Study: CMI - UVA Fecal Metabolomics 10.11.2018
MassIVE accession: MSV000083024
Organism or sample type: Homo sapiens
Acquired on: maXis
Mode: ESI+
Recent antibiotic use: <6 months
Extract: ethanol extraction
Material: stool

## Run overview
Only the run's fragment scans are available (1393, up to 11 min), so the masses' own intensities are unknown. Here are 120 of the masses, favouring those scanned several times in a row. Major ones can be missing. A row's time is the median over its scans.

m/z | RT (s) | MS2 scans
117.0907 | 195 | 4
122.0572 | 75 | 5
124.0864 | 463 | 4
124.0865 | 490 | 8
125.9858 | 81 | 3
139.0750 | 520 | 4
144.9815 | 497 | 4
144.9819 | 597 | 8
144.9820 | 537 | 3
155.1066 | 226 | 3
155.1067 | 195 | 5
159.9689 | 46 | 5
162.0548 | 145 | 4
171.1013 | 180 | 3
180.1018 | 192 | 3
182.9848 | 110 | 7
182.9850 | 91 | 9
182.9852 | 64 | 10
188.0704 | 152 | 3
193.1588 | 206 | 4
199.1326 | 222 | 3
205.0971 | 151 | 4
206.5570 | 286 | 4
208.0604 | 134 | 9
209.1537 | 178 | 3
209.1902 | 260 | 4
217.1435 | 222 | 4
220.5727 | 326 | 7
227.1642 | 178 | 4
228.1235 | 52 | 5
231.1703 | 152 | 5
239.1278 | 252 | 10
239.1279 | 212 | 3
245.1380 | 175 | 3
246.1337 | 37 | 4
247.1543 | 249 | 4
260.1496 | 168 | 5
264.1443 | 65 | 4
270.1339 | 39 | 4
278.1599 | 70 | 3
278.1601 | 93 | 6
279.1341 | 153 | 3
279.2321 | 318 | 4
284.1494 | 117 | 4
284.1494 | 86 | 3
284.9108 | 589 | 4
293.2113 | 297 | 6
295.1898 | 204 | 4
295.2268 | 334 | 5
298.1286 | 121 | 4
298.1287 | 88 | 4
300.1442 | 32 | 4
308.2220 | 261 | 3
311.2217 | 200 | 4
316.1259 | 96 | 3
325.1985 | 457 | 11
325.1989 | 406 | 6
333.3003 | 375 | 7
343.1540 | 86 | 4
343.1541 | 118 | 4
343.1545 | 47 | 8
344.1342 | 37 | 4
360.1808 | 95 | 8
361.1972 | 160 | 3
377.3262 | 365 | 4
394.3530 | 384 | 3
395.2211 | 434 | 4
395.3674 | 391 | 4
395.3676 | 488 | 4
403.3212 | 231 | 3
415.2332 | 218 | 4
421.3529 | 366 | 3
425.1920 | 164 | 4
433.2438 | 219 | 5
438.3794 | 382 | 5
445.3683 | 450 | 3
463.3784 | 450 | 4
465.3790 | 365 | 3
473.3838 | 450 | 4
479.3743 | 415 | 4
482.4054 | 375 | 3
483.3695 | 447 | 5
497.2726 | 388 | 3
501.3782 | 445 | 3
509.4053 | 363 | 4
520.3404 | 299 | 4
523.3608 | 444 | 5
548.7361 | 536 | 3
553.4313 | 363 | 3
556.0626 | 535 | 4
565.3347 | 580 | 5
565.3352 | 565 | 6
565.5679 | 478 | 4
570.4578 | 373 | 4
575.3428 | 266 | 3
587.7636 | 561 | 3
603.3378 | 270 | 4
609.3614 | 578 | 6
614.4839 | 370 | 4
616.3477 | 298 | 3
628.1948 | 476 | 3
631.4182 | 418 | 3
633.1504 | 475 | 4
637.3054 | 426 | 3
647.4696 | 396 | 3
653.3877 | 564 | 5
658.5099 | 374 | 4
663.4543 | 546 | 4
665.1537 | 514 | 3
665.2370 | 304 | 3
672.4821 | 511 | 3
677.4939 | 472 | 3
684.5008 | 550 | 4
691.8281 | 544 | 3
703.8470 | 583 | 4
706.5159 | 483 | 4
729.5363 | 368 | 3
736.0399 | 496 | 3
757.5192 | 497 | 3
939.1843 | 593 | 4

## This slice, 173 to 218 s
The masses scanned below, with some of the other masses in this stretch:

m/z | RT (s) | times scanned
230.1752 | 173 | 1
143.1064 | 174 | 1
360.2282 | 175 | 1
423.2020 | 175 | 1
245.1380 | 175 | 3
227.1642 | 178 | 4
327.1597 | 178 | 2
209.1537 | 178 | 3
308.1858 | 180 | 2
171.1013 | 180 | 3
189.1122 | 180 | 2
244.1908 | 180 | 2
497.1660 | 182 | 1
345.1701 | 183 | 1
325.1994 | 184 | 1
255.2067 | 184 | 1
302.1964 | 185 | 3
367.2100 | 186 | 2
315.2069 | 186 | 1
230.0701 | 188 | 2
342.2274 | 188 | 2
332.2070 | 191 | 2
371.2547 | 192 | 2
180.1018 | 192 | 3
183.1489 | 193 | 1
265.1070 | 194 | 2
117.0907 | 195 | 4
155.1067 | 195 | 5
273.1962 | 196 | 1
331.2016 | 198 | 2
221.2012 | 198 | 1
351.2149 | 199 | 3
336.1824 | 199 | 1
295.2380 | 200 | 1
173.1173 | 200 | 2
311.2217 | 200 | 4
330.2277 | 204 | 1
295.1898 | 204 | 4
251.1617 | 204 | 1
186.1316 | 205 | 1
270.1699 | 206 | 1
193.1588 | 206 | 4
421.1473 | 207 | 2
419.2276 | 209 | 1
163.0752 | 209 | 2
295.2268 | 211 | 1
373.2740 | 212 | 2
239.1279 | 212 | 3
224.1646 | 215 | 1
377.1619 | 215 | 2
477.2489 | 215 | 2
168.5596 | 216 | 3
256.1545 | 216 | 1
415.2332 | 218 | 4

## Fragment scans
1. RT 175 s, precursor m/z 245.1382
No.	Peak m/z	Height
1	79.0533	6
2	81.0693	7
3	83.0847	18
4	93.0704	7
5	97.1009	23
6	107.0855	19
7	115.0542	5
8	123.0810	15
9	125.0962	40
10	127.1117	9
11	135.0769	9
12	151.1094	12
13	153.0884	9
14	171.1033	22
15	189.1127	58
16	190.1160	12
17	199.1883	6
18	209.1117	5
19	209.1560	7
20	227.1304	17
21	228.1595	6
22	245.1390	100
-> Ion formula C12H21O5+; adduct and structure open.
Annotated peaks:
79.0533 C6H7+
81.0693 C6H9+
83.0847 C6H11+
93.0704 C7H9+
97.1009 C7H13+
107.0855 C8H11+
115.0542 C9H7+
123.0810 C8H11O+
125.0962 C8H13O+
127.1117 C8H15O+
189.1127 C9H17O4+
245.1390 C12H21O5+ precursor

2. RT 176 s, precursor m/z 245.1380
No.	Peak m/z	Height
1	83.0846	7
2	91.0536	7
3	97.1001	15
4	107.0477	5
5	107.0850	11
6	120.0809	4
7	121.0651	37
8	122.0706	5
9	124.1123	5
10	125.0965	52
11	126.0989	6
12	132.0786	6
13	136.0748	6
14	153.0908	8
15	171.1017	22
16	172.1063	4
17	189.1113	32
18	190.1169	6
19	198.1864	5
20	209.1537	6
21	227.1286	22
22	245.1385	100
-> Ion formula C12H21O5+; adduct and structure open.
Annotated peaks:
83.0846 C6H11+
91.0536 C7H7+
97.1001 C7H13+
107.0477 C7H7O+
107.0850 C8H11+
121.0651 C8H9O+
125.0965 C8H13O+
153.0908 C9H13O2+
171.1017 C9H15O3+
189.1113 C9H17O4+
227.1286 C12H19O4+
245.1385 C12H21O5+ precursor

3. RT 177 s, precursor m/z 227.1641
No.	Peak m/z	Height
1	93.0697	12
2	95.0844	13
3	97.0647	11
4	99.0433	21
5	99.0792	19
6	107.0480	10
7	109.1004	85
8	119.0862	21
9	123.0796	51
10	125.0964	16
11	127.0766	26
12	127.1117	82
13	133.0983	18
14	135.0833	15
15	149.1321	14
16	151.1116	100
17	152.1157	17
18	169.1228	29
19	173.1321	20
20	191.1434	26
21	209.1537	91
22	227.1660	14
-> Ion formula C13H23O3+; adduct and structure open.
Annotated peaks:
93.0697 C7H9+
95.0844 C7H11+
97.0647 C6H9O+
99.0433 C5H7O2+
99.0792 C6H11O+
107.0480 C7H7O+
109.1004 C8H13+
119.0862 C9H11+
123.0796 C8H11O+
125.0964 C8H13O+
127.1117 C8H15O+
149.1321 C11H17+
151.1116 C10H15O+
169.1228 C10H17O2+
173.1321 C13H17+
191.1434 C13H19O+
209.1537 C13H21O2+
227.1660 C13H23O3+ precursor

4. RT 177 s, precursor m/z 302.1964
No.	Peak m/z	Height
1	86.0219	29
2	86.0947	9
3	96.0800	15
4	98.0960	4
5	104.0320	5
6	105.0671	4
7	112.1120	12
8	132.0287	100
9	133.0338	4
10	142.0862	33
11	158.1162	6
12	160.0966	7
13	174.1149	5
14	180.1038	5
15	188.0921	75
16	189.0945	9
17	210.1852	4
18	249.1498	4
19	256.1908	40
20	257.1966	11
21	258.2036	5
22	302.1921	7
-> C15H28NO5+; most likely C15H27NO5 as [M+H]+. No structure assigned.
Annotated peaks:
96.0800 C6H10N+
112.1120 C7H14N+
132.0287 C4H6NO4+
142.0862 C7H12NO2+
158.1162 C8H16NO2+
160.0966 C7H14NO3+
188.0921 C8H14NO4+
210.1852 C13H24NO+
249.1498 C15H21O3+
256.1908 C14H26NO3+
302.1921 C15H28NO5+ precursor

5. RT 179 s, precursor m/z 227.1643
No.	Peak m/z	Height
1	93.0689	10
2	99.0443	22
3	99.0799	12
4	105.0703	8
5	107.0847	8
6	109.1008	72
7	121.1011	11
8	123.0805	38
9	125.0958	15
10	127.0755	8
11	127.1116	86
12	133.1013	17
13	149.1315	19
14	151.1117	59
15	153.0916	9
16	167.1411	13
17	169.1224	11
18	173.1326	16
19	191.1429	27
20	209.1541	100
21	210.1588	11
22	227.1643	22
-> Ion formula C13H23O3+; adduct and structure open. Possibly formed in the source.
Annotated peaks:
93.0689 C7H9+
99.0443 C5H7O2+
99.0799 C6H11O+
105.0703 C8H9+
107.0847 C8H11+
109.1008 C8H13+
121.1011 C9H13+
123.0805 C8H11O+
125.0958 C8H13O+
127.0755 C7H11O2+
127.1116 C8H15O+
133.1013 C10H13+
149.1315 C11H17+
151.1117 C10H15O+
153.0916 C9H13O2+
169.1224 C10H17O2+
173.1326 C13H17+
191.1429 C13H19O+
209.1541 C13H21O2+
227.1643 C13H23O3+ precursor

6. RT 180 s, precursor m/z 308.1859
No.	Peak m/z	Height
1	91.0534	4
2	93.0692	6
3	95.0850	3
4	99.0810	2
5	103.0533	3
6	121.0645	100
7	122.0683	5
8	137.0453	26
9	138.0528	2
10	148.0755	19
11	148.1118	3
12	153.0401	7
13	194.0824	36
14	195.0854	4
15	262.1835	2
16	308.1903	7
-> C17H26NO4+; most likely C17H25NO4 as [M+H]+. No structure assigned.
Possible structures for C17H25NO4 [M+H]+ (probability):
CCCCCC(=O)CC(NCCc1ccc(O)cc1)C(=O)O (in silico) 0.17
none of these 0.83
Annotated peaks:
93.0692 C7H9+
121.0645 C8H9O+
148.0755 C9H10NO+

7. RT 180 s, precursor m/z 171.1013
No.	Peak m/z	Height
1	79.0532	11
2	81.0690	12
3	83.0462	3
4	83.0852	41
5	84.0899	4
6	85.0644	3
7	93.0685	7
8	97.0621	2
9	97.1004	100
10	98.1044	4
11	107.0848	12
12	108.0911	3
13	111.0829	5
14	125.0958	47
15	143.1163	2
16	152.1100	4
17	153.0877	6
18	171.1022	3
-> Ion formula C9H15O3+; adduct and structure open.
Annotated peaks:
79.0532 C6H7+
81.0690 C6H9+
83.0852 C6H11+
93.0685 C7H9+
97.1004 C7H13+
107.0848 C8H11+
125.0958 C8H13O+
171.1022 C9H15O3+ precursor

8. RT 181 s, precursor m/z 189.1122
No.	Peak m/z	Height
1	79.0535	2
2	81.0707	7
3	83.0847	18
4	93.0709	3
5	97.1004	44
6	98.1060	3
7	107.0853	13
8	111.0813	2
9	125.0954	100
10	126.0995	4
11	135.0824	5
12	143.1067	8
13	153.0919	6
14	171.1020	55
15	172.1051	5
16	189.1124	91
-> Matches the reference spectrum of Azelaic acid. Formula C9H16O4, ion [M+H]+, structure O=C(O)CCCCCCCC(=O)O.
Annotated peaks:
83.0847 C6H11+
97.1004 C7H13+
107.0853 C8H11+
125.0954 C8H13O+
143.1067 C8H15O2+
153.0919 C9H13O2+
171.1020 C9H15O3+
189.1124 C9H17O4+ precursor

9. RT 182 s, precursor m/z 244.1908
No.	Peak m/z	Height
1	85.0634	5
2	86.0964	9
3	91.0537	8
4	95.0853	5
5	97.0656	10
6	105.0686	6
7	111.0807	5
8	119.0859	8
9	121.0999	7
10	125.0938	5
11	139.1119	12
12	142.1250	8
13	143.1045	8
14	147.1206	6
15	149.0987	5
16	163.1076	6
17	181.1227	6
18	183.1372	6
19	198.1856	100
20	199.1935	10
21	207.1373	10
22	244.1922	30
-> C13H26NO3+; most likely C13H25NO3 as [M+H]+. No structure assigned.
Annotated peaks:
85.0634 C5H9O+
86.0964 C5H12N+
91.0537 C7H7+
95.0853 C7H11+
97.0656 C6H9O+
105.0686 C8H9+
111.0807 C7H11O+
119.0859 C9H11+
121.0999 C9H13+
139.1119 C9H15O+
181.1227 C11H17O2+
183.1372 C11H19O2+
198.1856 C12H24NO+
244.1922 C13H26NO3+ precursor

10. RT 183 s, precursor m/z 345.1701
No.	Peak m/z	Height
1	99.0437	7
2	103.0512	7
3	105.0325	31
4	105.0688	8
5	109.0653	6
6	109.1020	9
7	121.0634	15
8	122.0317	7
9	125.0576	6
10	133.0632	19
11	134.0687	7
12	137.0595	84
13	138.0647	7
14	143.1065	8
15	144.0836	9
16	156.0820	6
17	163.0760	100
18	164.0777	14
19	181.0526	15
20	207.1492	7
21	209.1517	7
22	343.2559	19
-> Ion formula C20H25O5+; adduct and structure open.
Annotated peaks:
99.0437 C5H7O2+
105.0325 C7H5O+
105.0688 C8H9+
109.0653 C7H9O+
109.1020 C8H13+
121.0634 C8H9O+
137.0595 C8H9O2+
143.1065 C8H15O2+
163.0760 C10H11O2+
209.1517 C13H21O2+

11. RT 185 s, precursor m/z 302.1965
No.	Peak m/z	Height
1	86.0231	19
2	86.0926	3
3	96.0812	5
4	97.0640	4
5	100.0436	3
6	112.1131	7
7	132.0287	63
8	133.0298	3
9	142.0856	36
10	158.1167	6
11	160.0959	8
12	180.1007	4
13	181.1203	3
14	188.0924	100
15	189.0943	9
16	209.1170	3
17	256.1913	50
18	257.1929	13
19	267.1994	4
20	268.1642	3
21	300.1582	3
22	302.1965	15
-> C15H28NO5+; most likely C15H27NO5 as [M+H]+. No structure assigned. Class: Carboxylic acids and derivatives.
Annotated peaks:
86.0231 C3H4NO2+
96.0812 C6H10N+
97.0640 C6H9O+
112.1131 C7H14N+
132.0287 C4H6NO4+
142.0856 C7H12NO2+
158.1167 C8H16NO2+
160.0959 C7H14NO3+
188.0924 C8H14NO4+
256.1913 C14H26NO3+
302.1965 C15H28NO5+ precursor

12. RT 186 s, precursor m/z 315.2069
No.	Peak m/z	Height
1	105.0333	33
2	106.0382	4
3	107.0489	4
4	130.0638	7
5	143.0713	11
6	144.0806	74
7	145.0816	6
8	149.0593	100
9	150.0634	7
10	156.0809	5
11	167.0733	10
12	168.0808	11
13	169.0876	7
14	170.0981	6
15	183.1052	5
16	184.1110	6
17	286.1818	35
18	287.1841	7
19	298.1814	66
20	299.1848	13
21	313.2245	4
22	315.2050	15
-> Best ion formula, uncertain: C19H27N2O2+.
Annotated peaks:
105.0333 C7H5O+
107.0489 C7H7O+
130.0638 C9H8N+
144.0806 C10H10N+
149.0593 C9H9O2+
156.0809 C11H10N+
168.0808 C12H10N+
184.1110 C13H14N+
286.1818 C18H24NO2+
298.1814 C19H24NO2+
315.2050 C19H27N2O2+ precursor

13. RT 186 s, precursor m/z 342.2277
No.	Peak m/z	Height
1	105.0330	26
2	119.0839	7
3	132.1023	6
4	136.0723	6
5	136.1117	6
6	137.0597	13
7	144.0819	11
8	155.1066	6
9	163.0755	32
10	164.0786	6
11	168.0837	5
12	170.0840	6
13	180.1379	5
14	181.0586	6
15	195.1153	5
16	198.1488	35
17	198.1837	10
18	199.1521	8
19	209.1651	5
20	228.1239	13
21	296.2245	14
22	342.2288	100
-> Best ion formula, uncertain: C18H32NO5+.
Annotated peaks:
105.0330 C7H5O+
132.1023 C6H14NO2+
136.1117 C9H14N+
137.0597 C8H9O2+
155.1066 C9H15O2+
163.0755 C10H11O2+
180.1379 C11H18NO+
195.1153 C15H15+
198.1488 C11H20NO2+
198.1837 C12H24NO+
228.1239 C11H18NO4+
342.2288 C18H32NO5+ precursor

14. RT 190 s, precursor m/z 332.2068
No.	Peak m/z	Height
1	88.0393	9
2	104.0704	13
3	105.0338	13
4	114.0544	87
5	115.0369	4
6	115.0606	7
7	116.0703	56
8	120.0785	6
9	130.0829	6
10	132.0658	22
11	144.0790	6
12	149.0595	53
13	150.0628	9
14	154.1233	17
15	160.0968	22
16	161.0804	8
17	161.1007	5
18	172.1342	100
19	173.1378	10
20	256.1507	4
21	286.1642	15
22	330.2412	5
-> Formula C16H29NO6 ([M+H]+), rings plus double bonds: 3. No structure assigned.
Annotated peaks:
88.0393 C3H6NO2+
104.0704 C4H10NO2+
105.0338 C7H5O+
114.0544 C5H8NO2+
116.0703 C5H10NO2+
132.0658 C5H10NO3+
149.0595 C9H9O2+
154.1233 C9H16NO+
160.0968 C7H14NO3+
161.0804 C7H13O4+
172.1342 C9H18NO2+
286.1642 C14H24NO5+

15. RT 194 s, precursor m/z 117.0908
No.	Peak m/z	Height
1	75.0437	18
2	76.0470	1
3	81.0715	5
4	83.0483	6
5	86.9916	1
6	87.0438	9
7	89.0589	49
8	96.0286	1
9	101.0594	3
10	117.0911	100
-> C6H13O2+; most likely C6H12O2 as [M+H]+. No structure assigned.
Possible structures for C6H12O2 [M+H]+ (probability):
hexanoate, CCCCCC(=O)O 0.37
4-Methylvaleric acid, CC(C)CCC(=O)O 0.07
2-Methylvaleric Acid, CCCC(C)C(=O)O 0.04
2,2-dimethylbutyric acid, CCC(C)(C)C(=O)O 0.03
2-ethylbutyric acid, CCC(CC)C(=O)O 0.03
none of these 0.46
Annotated peaks:
75.0437 C3H7O2+
83.0483 C5H7O+
87.0438 C4H7O2+
89.0589 C4H9O2+
101.0594 C5H9O2+
117.0911 C6H13O2+ precursor

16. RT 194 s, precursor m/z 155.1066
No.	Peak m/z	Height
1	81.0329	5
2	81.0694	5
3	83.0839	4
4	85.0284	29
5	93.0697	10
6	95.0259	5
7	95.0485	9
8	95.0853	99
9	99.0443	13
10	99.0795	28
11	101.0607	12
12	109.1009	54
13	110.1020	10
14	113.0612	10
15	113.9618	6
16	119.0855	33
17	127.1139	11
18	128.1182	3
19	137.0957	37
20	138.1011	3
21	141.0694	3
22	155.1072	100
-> Ion formula C9H15O2+; adduct and structure open.
Annotated peaks:
81.0329 C5H5O+
81.0694 C6H9+
85.0284 C4H5O2+
93.0697 C7H9+
95.0485 C6H7O+
95.0853 C7H11+
99.0443 C5H7O2+
99.0795 C6H11O+
101.0607 C5H9O2+
109.1009 C8H13+
119.0855 C9H11+
137.0957 C9H13O+
155.1072 C9H15O2+ precursor

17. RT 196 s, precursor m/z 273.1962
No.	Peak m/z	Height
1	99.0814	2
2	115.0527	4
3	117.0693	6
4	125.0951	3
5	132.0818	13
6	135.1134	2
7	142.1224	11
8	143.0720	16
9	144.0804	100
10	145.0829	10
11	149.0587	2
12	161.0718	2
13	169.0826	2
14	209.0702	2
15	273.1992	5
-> C17H25N2O+; most likely C17H24N2O as [M+H]+. No structure assigned.
Annotated peaks:
117.0693 C9H9+
142.1224 C8H16NO+
143.0720 C10H9N+•
144.0804 C10H10N+

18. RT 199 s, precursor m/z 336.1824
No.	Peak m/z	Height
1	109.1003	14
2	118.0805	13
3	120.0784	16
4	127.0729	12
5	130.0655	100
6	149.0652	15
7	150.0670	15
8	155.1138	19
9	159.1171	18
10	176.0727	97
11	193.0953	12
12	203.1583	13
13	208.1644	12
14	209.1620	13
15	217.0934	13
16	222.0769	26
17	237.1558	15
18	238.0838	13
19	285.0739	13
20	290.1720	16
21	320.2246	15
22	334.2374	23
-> Best ion formula, uncertain: C18H26NO5+.

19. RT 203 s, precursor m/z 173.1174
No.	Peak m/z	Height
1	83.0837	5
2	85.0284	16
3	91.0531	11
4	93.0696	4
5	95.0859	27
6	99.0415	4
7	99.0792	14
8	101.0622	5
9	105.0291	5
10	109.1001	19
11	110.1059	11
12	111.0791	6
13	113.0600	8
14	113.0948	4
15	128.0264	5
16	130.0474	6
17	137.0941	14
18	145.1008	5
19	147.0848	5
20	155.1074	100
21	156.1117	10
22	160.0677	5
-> C9H17O3+; most likely C9H16O3 as [M+H]+. No structure assigned.
Possible structures for C9H16O3 [M+H]+ (probability):
4-oxononanoic acid, CCCCCC(=O)CCC(=O)O 0.19
6-(2-hydroxybutyl)oxan-2-one, CCC(O)CC1CCCC(=O)O1 0.06
none of these 0.75
Annotated peaks:
85.0284 C4H5O2+
91.0531 C7H7+
93.0696 C7H9+
95.0859 C7H11+
99.0792 C6H11O+
109.1001 C8H13+
111.0791 C7H11O+
113.0600 C6H9O2+
113.0948 C7H13O+
155.1074 C9H15O2+

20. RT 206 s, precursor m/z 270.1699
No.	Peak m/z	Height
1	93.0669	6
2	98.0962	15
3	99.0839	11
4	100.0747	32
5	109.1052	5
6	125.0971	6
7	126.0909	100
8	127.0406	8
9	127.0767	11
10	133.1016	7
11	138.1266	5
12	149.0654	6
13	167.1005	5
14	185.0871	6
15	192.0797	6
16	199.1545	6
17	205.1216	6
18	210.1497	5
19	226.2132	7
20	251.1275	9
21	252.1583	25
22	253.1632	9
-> C14H24NO4+; most likely C14H23NO4 as [M+H]+. No structure assigned.
Annotated peaks:
98.0962 C6H12N+
100.0747 C5H10NO+
125.0971 C8H13O+
126.0909 C7H12NO+
133.1016 C10H13+
138.1266 C9H16N+
205.1216 C13H17O2+
210.1497 C12H20NO2+
252.1583 C14H22NO3+

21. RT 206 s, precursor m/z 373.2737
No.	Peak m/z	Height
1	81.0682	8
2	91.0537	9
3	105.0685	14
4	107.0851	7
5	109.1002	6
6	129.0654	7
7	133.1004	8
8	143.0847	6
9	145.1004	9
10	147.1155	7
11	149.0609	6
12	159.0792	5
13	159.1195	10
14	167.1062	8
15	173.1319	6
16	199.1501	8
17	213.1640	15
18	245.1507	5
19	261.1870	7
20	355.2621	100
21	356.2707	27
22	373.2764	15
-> Ion formula C24H37O3+; adduct and structure open.
Annotated peaks:
91.0537 C7H7+
105.0685 C8H9+
107.0851 C8H11+
109.1002 C8H13+
133.1004 C10H13+
143.0847 C11H11+
145.1004 C11H13+
147.1155 C11H15+
159.0792 C11H11O+
167.1062 C10H15O2+
173.1319 C13H17+
213.1640 C16H21+
355.2621 C24H35O2+
356.2707 C24H36O2+•
373.2764 C24H37O3+ precursor

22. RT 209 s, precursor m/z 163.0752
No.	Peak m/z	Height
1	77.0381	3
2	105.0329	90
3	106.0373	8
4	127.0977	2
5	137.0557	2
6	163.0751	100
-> Ion formula C10H11O2+; adduct and structure open. Possibly formed in the source.
Annotated peaks:
105.0329 C7H5O+
163.0751 C10H11O2+ precursor

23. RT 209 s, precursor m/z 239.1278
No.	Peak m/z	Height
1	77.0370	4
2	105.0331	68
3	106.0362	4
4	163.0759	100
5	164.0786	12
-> C13H19O4+; most likely C13H18O4 as [M+H]+. No structure assigned.
Annotated peaks:
105.0331 C7H5O+
163.0759 C10H11O2+

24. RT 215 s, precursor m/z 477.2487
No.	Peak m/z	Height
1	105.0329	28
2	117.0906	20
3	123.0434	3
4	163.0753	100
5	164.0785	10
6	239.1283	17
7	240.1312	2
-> Appears at about the same time as scan 23, and the two masses fit one molecule, C13H18O4, as [M+H]+ there and [2M+H]+ here. The ion is then C26H37O8+.
Annotated peaks:
105.0329 C7H5O+
117.0906 C6H13O2+
163.0753 C10H11O2+
239.1283 C13H19O4+

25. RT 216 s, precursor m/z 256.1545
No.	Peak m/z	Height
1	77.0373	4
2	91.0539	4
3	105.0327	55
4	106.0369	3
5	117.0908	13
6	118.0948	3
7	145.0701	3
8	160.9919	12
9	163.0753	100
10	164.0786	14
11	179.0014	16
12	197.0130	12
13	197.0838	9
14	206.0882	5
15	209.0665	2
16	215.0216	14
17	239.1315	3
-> Appears at about the same time as scan 23, and together they fit one molecule, C13H18O4, as [M+H]+ there and [M+NH4]+ here. So this ion is probably C13H22NO4+.
Possible structures for C13H18O4 [M+NH4]+ (probability):
1-(2-hydroxypropoxy)propan-2-yl benzoate, CC(O)COCC(C)OC(=O)c1ccccc1 0.28
1-(1-hydroxypropan-2-yloxy)propan-2-yl benzoate, CC(CO)OCC(C)OC(=O)c1ccccc1 0.09
2-(2-hydroxypropoxy)propyl benzoate, CC(O)COC(C)COC(=O)c1ccccc1 0.07
2-(1-hydroxypropan-2-yloxy)propyl benzoate, CC(CO)OC(C)COC(=O)c1ccccc1 0.03
none of these 0.53
Annotated peaks:
105.0327 C7H5O+
117.0908 C6H13O2+
163.0753 C10H11O2+

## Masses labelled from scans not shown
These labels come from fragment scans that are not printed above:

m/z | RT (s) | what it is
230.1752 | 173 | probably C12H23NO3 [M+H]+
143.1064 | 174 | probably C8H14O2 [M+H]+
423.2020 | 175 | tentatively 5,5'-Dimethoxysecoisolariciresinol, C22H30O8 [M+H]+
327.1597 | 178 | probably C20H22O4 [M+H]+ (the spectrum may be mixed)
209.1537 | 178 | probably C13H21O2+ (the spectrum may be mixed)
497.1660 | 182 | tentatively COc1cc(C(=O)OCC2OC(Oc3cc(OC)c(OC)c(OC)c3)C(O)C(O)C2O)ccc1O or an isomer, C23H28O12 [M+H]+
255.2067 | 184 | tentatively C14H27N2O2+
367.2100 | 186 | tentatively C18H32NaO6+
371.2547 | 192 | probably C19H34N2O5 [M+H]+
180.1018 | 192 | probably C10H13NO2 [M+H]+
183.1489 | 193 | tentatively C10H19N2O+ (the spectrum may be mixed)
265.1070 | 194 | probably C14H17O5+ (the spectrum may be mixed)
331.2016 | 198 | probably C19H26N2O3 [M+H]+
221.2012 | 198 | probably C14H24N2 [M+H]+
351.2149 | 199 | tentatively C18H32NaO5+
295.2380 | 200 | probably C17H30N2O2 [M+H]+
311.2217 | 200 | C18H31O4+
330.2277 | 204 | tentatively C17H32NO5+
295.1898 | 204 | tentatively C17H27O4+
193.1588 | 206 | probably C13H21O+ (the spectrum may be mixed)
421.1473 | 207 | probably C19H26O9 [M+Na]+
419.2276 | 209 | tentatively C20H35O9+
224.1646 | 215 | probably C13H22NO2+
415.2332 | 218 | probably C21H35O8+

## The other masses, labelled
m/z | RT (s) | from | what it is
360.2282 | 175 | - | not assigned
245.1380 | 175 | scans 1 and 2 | C12H21O5+
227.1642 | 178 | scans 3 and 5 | C13H23O3+
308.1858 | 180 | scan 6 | probably C17H25NO4 [M+H]+
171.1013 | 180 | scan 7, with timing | probably [M+H-H2O]+ of the molecule that gives 189.1122 (putatively Azelaic acid)
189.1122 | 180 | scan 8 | putatively Azelaic acid, C9H16O4 [M+H]+
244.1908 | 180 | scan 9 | probably C13H25NO3 [M+H]+
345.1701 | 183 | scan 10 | C20H25O5+
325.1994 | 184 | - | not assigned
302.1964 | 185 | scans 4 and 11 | probably C15H27NO5 [M+H]+
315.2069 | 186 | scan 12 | tentatively C19H27N2O2+
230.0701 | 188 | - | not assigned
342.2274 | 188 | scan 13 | tentatively C18H32NO5+
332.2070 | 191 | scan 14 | probably C16H29NO6 [M+H]+
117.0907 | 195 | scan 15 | probably C6H12O2 [M+H]+
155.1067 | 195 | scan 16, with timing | probably [M+H-H2O]+ of the molecule that gives 173.1173 (C9H16O3)
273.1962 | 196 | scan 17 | probably C17H24N2O [M+H]+
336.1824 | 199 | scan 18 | tentatively C18H26NO5+
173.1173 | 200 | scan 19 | probably C9H16O3 [M+H]+
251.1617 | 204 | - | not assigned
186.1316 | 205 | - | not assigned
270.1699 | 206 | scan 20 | probably C14H23NO4 [M+H]+
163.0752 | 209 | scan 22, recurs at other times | C10H11O2+ (perhaps background, or a peak's tail)
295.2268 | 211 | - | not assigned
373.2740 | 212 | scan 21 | C24H37O3+
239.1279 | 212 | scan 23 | probably C13H18O4 [M+H]+
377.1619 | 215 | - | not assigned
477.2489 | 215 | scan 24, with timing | probably [2M+H]+ of the molecule that gives 239.1279 (C13H18O4)
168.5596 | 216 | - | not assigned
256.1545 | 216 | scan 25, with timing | probably [M+NH4]+ of the molecule that gives 239.1279 (C13H18O4)

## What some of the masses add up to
- At 180 s, 2 masses probably come from one molecule, putatively Azelaic acid (C9H16O4): 189.1122 [M+H]+ and 171.1013 [M+H-H2O]+.
- At 200 s, 2 masses probably come from one molecule, C9H16O3: 173.1173 [M+H]+ and 155.1067 [M+H-H2O]+.
- At 212 s, 3 masses probably come from one molecule, C13H18O4: 239.1279 [M+H]+, 256.1545 [M+NH4]+ and 477.2489 [2M+H]+.